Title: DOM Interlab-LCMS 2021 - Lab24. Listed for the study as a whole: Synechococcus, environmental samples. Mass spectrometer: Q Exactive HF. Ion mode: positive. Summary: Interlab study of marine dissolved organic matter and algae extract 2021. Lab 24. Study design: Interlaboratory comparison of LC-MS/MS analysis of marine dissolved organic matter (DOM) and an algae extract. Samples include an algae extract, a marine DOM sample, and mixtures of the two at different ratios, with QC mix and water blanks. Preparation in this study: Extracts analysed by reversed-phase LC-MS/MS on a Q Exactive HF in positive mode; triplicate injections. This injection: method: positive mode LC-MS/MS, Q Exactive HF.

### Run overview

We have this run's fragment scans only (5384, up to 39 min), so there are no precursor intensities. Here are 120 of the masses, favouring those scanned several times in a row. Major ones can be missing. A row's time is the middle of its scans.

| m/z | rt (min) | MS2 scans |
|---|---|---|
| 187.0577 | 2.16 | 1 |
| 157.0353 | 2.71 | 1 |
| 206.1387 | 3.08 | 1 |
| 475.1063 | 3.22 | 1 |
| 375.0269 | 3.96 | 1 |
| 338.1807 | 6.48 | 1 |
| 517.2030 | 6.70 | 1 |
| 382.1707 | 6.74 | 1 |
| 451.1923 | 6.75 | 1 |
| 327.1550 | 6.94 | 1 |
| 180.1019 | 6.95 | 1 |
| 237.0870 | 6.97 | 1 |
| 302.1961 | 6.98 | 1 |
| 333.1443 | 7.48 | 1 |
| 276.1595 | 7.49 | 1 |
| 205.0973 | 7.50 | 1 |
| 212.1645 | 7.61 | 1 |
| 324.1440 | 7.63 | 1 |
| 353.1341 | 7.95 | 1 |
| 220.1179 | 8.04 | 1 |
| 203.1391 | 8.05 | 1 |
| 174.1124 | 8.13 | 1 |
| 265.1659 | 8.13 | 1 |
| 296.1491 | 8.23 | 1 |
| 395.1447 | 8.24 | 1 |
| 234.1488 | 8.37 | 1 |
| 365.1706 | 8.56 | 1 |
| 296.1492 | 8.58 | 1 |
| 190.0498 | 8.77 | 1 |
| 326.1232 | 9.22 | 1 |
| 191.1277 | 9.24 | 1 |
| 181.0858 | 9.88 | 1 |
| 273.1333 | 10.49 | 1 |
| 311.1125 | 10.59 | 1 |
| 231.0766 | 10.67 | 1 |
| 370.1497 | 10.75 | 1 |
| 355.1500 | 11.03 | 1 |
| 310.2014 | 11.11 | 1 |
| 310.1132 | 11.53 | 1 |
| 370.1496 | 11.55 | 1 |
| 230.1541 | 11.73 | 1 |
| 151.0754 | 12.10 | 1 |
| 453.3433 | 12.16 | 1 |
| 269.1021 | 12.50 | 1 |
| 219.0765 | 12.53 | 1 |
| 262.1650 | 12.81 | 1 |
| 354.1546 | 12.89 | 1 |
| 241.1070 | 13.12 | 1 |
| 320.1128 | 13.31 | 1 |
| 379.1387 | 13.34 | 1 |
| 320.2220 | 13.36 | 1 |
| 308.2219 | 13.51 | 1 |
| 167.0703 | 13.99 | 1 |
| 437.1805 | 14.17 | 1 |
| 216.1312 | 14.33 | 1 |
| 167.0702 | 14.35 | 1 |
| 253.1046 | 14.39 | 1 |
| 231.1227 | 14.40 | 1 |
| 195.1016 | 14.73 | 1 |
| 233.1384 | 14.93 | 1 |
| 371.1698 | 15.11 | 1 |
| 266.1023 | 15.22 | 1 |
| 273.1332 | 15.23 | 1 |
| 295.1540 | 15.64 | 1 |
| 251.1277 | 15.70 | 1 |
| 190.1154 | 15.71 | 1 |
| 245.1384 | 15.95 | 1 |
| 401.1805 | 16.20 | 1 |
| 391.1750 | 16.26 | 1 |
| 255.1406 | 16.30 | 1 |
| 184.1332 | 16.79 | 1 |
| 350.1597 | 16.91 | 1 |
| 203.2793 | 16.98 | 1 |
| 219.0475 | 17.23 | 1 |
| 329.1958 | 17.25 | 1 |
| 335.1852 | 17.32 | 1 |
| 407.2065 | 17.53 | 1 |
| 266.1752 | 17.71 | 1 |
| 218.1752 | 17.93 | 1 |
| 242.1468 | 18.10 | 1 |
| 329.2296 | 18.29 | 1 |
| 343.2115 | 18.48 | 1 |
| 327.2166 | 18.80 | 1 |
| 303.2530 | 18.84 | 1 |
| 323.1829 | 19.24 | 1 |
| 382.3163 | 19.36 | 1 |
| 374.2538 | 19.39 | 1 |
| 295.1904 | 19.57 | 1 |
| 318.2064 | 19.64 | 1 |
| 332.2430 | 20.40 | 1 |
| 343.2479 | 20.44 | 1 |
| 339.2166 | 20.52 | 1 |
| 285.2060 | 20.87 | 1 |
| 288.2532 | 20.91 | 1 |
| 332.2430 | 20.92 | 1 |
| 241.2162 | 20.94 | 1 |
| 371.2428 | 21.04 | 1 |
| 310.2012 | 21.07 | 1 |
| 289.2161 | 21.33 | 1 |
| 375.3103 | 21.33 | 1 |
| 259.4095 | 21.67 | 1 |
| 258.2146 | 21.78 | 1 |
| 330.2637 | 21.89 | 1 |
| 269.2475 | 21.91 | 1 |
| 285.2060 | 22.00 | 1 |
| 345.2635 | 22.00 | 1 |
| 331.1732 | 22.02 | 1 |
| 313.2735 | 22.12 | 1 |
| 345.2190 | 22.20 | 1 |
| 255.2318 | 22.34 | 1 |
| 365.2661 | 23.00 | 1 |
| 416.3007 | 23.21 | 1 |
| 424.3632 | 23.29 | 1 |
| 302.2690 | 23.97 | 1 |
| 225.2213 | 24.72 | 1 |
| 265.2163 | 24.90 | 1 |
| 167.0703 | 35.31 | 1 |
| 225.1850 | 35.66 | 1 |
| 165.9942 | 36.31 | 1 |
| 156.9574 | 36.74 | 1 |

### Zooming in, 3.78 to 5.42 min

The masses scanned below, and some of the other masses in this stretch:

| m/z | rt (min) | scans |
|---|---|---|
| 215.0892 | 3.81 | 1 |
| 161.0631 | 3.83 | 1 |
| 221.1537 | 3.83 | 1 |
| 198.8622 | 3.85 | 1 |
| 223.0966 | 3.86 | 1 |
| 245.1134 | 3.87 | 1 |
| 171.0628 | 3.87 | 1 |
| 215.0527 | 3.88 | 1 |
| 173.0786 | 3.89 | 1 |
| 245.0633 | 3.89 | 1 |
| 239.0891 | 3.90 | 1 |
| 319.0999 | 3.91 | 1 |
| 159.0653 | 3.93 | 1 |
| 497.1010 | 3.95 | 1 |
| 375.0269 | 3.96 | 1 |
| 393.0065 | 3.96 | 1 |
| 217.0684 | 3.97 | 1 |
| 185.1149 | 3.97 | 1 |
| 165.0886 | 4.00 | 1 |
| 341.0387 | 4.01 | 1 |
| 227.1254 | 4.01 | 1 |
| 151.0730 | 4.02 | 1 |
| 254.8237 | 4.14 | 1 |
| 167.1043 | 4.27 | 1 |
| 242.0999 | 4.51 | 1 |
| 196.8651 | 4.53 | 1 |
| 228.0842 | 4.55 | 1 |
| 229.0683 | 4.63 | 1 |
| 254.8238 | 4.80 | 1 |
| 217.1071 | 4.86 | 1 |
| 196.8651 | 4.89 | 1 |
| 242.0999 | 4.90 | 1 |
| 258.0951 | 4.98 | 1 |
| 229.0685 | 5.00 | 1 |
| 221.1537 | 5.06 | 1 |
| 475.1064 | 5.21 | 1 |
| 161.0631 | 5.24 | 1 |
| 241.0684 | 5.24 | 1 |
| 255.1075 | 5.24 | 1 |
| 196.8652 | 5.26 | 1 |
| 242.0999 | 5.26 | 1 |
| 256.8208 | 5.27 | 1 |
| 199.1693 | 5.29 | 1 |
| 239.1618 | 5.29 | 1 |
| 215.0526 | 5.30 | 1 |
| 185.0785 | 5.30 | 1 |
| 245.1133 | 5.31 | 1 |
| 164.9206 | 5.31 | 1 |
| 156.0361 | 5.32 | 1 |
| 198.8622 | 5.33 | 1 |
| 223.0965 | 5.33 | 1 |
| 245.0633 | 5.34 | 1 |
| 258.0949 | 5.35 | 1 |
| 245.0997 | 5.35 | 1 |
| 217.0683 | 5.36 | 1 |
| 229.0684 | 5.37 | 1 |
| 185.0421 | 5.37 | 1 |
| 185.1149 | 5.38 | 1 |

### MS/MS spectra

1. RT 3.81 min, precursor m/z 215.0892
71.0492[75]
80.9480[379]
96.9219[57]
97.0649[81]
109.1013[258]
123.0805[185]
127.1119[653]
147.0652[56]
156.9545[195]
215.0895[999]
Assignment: Ion formula probably C8H16NaO5+. This spectrum alone may not be enough to confirm it. (p = 0.74).
Peaks:
  71.0492 = C4H7O+
  97.0649 = C6H9O+
  123.0805 = C8H11O+
  147.0652 = C6H11O4+
  215.0895 = precursor

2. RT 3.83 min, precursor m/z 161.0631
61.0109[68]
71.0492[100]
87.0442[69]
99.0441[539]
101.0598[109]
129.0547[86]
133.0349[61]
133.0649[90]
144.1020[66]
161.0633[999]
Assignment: Ion formula probably C7H13O2S+. This spectrum alone may not be enough to confirm it. (p = 0.70).
Peaks:
  61.0109 = C2H5S+
  71.0492 = C4H7O+
  87.0442 = C4H7O2+
  99.0441 = C5H7O2+
  101.0598 = C5H9O2+
  161.0633 = precursor

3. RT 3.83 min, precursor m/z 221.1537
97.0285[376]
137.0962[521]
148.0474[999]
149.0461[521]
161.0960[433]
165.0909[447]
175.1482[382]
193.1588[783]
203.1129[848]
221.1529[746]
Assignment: Ion C14H21O2+, likely [M+H]+ of C14H20O2; structure open.

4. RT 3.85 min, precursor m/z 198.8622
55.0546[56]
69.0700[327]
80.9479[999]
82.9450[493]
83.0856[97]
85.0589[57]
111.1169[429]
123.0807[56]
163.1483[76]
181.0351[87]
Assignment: Unknown.

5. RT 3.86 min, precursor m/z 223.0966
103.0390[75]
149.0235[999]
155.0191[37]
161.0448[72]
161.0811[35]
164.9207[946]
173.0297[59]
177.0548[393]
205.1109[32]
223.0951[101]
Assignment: Likely Diethyl phthalate, CCOC(=O)c1ccccc1C(=O)OCC (C12H14O4, [M+H]+). (p = 0.79).
Peaks:
  103.0390 = C4H7O3+
  149.0235 = C8H5O3+
  177.0548 = C10H9O3+
  223.0951 = precursor
Chance of each structure for C12H14O4 [M+H]+:
  Diethyl phthalate, CCOC(=O)c1ccccc1C(=O)OCC 0.79
  not listed 0.21

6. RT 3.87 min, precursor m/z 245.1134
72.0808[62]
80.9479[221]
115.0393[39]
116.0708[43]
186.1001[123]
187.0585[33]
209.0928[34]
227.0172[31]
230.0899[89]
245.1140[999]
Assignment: Composition C10H17N2O5+; not identified further. (p = 0.99). Likely class: Carboxylic acids and derivatives.
Peaks:
  72.0808 = C4H10N+
  115.0393 = C5H7O3+
  116.0708 = C5H10NO2+
  209.0928 = C10H13N2O3+
  230.0899 = C9H14N2O5+•
  245.1140 = precursor

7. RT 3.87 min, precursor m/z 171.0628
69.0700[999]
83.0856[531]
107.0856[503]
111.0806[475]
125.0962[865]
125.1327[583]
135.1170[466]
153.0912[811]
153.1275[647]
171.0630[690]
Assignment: Ion C6H12NaO4+, likely [M+Na]+ of C6H12O4; structure open. Some main peaks are unassigned, so the spectrum may be mixed.

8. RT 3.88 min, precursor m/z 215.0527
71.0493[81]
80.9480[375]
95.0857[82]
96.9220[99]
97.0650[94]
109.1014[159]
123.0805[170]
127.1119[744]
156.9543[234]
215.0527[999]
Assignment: Ion formula probably C7H12NaO6+.

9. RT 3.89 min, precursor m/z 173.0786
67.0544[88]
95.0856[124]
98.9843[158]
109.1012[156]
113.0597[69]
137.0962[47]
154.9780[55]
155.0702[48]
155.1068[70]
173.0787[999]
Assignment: Ion formula probably C6H14NaO4+.

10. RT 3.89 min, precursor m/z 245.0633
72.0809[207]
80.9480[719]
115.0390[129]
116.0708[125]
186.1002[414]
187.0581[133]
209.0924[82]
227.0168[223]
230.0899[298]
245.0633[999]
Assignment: Small ions: 115.0390 C5H7O3+.

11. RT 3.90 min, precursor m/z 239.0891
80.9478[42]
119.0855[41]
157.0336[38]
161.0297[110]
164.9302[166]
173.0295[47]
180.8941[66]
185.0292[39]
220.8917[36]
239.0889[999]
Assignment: Ion formula probably C10H16NaO5+. Another ion of the same compound would help confirm this.

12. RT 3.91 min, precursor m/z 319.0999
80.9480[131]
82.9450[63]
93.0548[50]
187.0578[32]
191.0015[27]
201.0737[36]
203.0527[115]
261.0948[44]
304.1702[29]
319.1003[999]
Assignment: Ion formula probably C11H20NaO9+.

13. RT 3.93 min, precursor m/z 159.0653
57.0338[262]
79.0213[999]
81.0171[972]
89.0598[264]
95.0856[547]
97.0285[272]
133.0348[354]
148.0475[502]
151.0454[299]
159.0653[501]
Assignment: Ion C7H11O4+, likely [M+H]+ of C7H10O4; structure open.

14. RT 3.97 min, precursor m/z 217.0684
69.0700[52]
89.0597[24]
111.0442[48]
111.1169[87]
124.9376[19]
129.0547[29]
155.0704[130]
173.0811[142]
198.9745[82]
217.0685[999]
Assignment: Ion formula probably C7H14NaO6+. This spectrum alone may not be enough to confirm it.

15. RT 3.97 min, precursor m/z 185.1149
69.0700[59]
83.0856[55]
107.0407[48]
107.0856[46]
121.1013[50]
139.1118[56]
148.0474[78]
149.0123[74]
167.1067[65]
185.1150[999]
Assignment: Composition C8H18NaO3+; not identified further.

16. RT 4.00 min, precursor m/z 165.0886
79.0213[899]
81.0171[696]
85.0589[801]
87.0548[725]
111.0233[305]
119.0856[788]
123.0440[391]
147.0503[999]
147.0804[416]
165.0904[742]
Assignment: No confident match or formula.

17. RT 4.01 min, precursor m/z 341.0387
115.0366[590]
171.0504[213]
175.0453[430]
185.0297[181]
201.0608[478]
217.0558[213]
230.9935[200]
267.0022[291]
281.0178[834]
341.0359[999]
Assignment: Losses from the precursor: C2H4O2 to 281.0178.

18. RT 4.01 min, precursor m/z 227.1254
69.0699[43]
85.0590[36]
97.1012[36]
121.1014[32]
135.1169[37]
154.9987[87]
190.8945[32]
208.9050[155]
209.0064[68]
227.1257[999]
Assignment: Ion formula probably C10H20NaO4+.

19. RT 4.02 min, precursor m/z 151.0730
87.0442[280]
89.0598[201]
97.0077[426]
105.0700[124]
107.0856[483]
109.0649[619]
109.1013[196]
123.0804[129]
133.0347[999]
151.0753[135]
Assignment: Composition C9H11O2+; not identified further.

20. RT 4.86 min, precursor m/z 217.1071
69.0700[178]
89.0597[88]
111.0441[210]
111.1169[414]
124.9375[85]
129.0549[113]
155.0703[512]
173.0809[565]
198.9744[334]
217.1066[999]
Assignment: Ion C10H17O5+, likely [M+H]+ of C10H16O5; structure open. (p = 0.82).
Peaks:
  69.0700 = C5H9+
  89.0597 = C4H9O2+
  111.0441 = C6H7O2+
  111.1169 = C8H15+
  129.0549 = C6H9O3+
  155.0703 = C8H11O3+
  173.0809 = C8H13O4+
  217.1066 = precursor
Chance of each structure:
  Lactone G (AA-DEG), O=C1CCCCC(=O)OCCOCCO1 as [M+H]+ 0.49
  bis(2-hydroxyethyl) hexanedioate, O=C(CCCCC(=O)OCCO)OCCO as [M+H-H2O]+ 0.08
  not listed 0.43

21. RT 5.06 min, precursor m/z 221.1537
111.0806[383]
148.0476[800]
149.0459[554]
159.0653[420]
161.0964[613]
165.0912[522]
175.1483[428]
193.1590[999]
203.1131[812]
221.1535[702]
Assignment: Ion C14H21O2+, likely [M+H]+ of C14H20O2; structure open. (p = 0.90).
Peaks:
  111.0806 = C7H11O+
  161.0964 = C11H13O+
  165.0912 = C10H13O2+
  175.1483 = C13H19+
  193.1590 = C13H21O+
  221.1535 = precursor

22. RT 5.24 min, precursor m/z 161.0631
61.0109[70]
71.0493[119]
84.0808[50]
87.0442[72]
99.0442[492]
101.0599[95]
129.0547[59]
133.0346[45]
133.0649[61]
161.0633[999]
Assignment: Small ions: 101.0599 C5H9O2+, 99.0442 C5H7O2+, 87.0442 C4H7O2+, 84.0808 C5H10N+, 71.0493 C4H7O+.

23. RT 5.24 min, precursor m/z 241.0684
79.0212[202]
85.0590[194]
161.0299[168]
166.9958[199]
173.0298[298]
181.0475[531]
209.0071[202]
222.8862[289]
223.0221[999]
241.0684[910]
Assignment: Composition C9H14NaO6+; not identified further.

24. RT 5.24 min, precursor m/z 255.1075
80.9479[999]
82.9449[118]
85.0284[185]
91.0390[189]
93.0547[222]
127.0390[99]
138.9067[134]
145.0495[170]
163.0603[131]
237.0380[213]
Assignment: Ion C9H19O8+, likely [M+H]+ of C9H18O8; structure open.

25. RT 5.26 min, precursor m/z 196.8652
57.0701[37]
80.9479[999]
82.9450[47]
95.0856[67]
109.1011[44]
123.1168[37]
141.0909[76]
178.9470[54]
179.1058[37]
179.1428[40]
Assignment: Unassigned.

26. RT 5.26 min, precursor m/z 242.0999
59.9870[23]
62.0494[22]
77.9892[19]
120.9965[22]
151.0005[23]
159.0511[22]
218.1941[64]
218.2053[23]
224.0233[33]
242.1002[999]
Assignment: Composition C9H17NNaO5+; not identified further. Another ion of the same compound would help confirm this.

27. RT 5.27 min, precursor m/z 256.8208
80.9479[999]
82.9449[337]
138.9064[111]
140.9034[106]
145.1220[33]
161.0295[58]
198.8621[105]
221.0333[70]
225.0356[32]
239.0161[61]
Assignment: Likely inorganic or metal-containing ion. (p = 0.80)

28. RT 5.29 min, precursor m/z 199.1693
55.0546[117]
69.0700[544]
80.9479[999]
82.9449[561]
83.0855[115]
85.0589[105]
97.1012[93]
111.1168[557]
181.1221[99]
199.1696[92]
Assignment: Composition C12H23O2+; not identified further.

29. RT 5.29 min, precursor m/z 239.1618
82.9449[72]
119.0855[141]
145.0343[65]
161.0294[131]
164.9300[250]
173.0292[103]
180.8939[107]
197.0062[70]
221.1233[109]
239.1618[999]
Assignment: Ion formula probably C12H24NaO3+. Another ion of the same compound would help confirm this.

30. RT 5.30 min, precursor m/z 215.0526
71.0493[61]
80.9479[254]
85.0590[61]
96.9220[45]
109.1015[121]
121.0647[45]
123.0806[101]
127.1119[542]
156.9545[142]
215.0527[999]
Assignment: Ion formula probably C7H12NaO6+.

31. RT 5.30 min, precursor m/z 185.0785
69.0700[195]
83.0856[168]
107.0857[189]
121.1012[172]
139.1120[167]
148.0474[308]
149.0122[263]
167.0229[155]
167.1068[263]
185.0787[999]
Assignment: Ion formula probably C7H14NaO4+.

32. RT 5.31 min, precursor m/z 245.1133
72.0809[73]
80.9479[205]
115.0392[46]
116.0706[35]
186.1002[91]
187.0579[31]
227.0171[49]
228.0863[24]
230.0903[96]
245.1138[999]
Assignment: Composition C10H17N2O5+; not identified further. (p = 0.99). Likely class: Carboxylic acids and derivatives.
Peaks:
  72.0809 = C4H10N+
  115.0392 = C5H7O3+
  116.0706 = C5H10NO2+
  228.0863 = C10H14NO5+
  230.0903 = C9H14N2O5+•
  245.1138 = precursor

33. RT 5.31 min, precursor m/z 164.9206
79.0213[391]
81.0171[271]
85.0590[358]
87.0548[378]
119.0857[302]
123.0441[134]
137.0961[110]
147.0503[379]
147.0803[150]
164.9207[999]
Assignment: Not annotated.

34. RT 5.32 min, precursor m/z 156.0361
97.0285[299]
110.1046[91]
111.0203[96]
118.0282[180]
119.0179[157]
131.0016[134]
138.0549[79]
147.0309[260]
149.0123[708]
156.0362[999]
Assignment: No confident match or formula.

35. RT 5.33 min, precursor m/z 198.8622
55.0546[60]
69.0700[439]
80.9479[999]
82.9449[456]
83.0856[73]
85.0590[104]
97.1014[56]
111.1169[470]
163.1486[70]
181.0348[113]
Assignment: No confident match or formula.

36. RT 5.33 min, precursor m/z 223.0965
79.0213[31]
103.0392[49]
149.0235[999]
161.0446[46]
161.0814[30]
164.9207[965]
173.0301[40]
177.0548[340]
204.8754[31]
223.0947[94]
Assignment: Likely Diethyl phthalate, CCOC(=O)c1ccccc1C(=O)OCC (C12H14O4, [M+H]+). (p = 0.79).
Peaks:
  103.0392 = C4H7O3+
  149.0235 = C8H5O3+
  177.0548 = C10H9O3+
  223.0947 = precursor
Chance of each structure for C12H14O4 [M+H]+:
  Diethyl phthalate, CCOC(=O)c1ccccc1C(=O)OCC 0.79
  not listed 0.21

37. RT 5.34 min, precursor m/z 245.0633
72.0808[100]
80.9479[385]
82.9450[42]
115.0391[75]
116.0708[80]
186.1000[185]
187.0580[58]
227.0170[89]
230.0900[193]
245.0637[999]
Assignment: Small ions: 115.0391 C5H7O3+.

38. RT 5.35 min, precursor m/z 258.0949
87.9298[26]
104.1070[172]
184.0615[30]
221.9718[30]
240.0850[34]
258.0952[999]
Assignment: [M+Na]+ of C9H17NO6; a weak lead is Methyl 2-acetamido-2-deoxy-glucopyranoside, COC1OC(CO)C(O)C(O)C1NC(C)=O or something close to it. (p = 0.57). Likely class: Organooxygen compounds. Another ion of the same compound would help confirm this.
Peaks:
  104.1070 = C5H14NO+
  184.0615 = C8H10NO4+
  240.0850 = C9H15NNaO5+
  258.0952 = precursor

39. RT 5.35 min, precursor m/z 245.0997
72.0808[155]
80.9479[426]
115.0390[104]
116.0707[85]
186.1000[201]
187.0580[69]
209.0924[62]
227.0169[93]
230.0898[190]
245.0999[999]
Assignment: Small ions: 116.0707 C5H10NO2+, 72.0808 C4H10N+.

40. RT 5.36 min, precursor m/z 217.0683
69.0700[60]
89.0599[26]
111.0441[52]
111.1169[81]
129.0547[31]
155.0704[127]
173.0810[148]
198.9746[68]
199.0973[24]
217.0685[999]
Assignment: Ion formula probably C7H14NaO6+. This spectrum alone may not be enough to confirm it.

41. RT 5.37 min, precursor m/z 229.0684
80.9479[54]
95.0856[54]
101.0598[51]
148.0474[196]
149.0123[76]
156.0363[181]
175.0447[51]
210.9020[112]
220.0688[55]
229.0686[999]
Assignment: Composition C8H14NaO6+; not identified further. A better scan would help confirm this.

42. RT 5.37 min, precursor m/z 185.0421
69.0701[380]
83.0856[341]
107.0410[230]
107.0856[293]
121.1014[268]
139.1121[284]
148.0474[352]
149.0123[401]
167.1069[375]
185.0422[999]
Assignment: Ion formula probably C6H10NaO5+.

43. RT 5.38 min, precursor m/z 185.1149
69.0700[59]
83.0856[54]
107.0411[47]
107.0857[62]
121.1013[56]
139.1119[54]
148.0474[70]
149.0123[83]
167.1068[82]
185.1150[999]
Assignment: Composition C8H18NaO3+; not identified further.

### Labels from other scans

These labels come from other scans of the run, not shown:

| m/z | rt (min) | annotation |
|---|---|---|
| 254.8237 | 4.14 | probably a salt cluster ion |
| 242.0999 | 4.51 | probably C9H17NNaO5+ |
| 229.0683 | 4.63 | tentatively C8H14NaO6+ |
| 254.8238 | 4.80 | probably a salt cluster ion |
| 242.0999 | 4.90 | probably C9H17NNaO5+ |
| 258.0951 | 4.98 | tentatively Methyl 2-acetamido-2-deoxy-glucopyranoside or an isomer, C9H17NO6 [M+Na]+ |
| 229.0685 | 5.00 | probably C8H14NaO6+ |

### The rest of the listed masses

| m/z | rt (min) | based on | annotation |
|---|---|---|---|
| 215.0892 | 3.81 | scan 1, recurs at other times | tentatively C8H16NaO5+ (perhaps background, or a peak's tail) |
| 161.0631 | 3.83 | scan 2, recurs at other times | tentatively C7H13O2S+ (perhaps background, or a peak's tail) |
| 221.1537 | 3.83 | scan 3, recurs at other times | probably C14H20O2 [M+H]+ (perhaps background, or a peak's tail) |
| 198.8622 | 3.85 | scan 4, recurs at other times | no label (perhaps background, or a peak's tail) |
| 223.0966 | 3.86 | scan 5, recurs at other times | likely Diethyl phthalate, C12H14O4 [M+H]+, usually a lab contaminant (perhaps background, or a peak's tail) |
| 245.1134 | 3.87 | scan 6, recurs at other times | C10H17N2O5+ (perhaps background, or a peak's tail) |
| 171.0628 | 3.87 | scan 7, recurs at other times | probably C6H12O4 [M+Na]+ (the spectrum may be mixed) (perhaps background, or a peak's tail) |
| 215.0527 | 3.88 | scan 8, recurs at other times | tentatively C7H12NaO6+ (perhaps background, or a peak's tail) |
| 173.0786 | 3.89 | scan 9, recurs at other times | tentatively C6H14NaO4+ (perhaps background, or a peak's tail) |
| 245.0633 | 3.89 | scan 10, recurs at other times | no label (perhaps background, or a peak's tail) |
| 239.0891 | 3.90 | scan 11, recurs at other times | tentatively C10H16NaO5+ (perhaps background, or a peak's tail) |
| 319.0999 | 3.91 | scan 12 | tentatively C11H20NaO9+ |
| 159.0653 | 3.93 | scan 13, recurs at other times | probably C7H10O4 [M+H]+ (perhaps background, or a peak's tail) |
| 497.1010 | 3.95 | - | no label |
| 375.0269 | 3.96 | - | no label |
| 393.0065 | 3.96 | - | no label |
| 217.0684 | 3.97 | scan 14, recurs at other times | tentatively C7H14NaO6+ (perhaps background, or a peak's tail) |
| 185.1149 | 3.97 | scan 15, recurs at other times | probably C8H18NaO3+ (perhaps background, or a peak's tail) |
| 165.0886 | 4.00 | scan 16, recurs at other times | no label (perhaps background, or a peak's tail) |
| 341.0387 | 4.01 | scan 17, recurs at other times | no label (perhaps background, or a peak's tail) |
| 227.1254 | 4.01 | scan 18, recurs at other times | tentatively C10H20NaO4+ (perhaps background, or a peak's tail) |
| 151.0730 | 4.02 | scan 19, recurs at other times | probably C9H11O2+ (perhaps background, or a peak's tail) |
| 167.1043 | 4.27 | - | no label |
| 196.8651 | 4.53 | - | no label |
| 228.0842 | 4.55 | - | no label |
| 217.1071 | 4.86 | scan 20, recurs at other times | probably C10H16O5 [M+H]+ (perhaps background, or a peak's tail) |
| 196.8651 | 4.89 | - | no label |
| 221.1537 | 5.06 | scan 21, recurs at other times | probably C14H20O2 [M+H]+ (perhaps background, or a peak's tail) |
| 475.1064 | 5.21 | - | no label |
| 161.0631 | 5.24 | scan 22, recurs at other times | no label (perhaps background, or a peak's tail) |
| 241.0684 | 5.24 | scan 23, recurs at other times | probably C9H14NaO6+ (perhaps background, or a peak's tail) |
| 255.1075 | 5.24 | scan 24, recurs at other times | probably C9H18O8 [M+H]+ (perhaps background, or a peak's tail) |
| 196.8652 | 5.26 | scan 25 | no label |
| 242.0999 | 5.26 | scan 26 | probably C9H17NNaO5+ |
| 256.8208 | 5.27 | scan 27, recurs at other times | probably an inorganic or metal-containing ion (perhaps background, or a peak's tail) |
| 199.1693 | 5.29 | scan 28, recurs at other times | probably C12H23O2+ (perhaps background, or a peak's tail) |
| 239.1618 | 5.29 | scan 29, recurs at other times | tentatively C12H24NaO3+ (perhaps background, or a peak's tail) |
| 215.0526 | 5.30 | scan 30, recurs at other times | tentatively C7H12NaO6+ (perhaps background, or a peak's tail) |
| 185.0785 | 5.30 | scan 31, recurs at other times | tentatively C7H14NaO4+ (perhaps background, or a peak's tail) |
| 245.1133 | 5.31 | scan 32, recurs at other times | C10H17N2O5+ (perhaps background, or a peak's tail) |
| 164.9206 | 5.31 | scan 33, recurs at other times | no label (perhaps background, or a peak's tail) |
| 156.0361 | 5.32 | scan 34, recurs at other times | no label (perhaps background, or a peak's tail) |
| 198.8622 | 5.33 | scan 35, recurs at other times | no label (perhaps background, or a peak's tail) |
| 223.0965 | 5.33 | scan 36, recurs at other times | likely Diethyl phthalate, C12H14O4 [M+H]+, usually a lab contaminant (perhaps background, or a peak's tail) |
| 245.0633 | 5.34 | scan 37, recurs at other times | no label (perhaps background, or a peak's tail) |
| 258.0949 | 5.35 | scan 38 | tentatively Methyl 2-acetamido-2-deoxy-glucopyranoside or an isomer, C9H17NO6 [M+Na]+ |
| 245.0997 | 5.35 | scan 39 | no label |
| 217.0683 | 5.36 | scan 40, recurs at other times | tentatively C7H14NaO6+ (perhaps background, or a peak's tail) |
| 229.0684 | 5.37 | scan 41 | probably C8H14NaO6+ |
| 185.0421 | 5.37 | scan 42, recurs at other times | tentatively C6H10NaO5+ (perhaps background, or a peak's tail) |
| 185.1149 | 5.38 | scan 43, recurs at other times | probably C8H18NaO3+ (perhaps background, or a peak's tail) |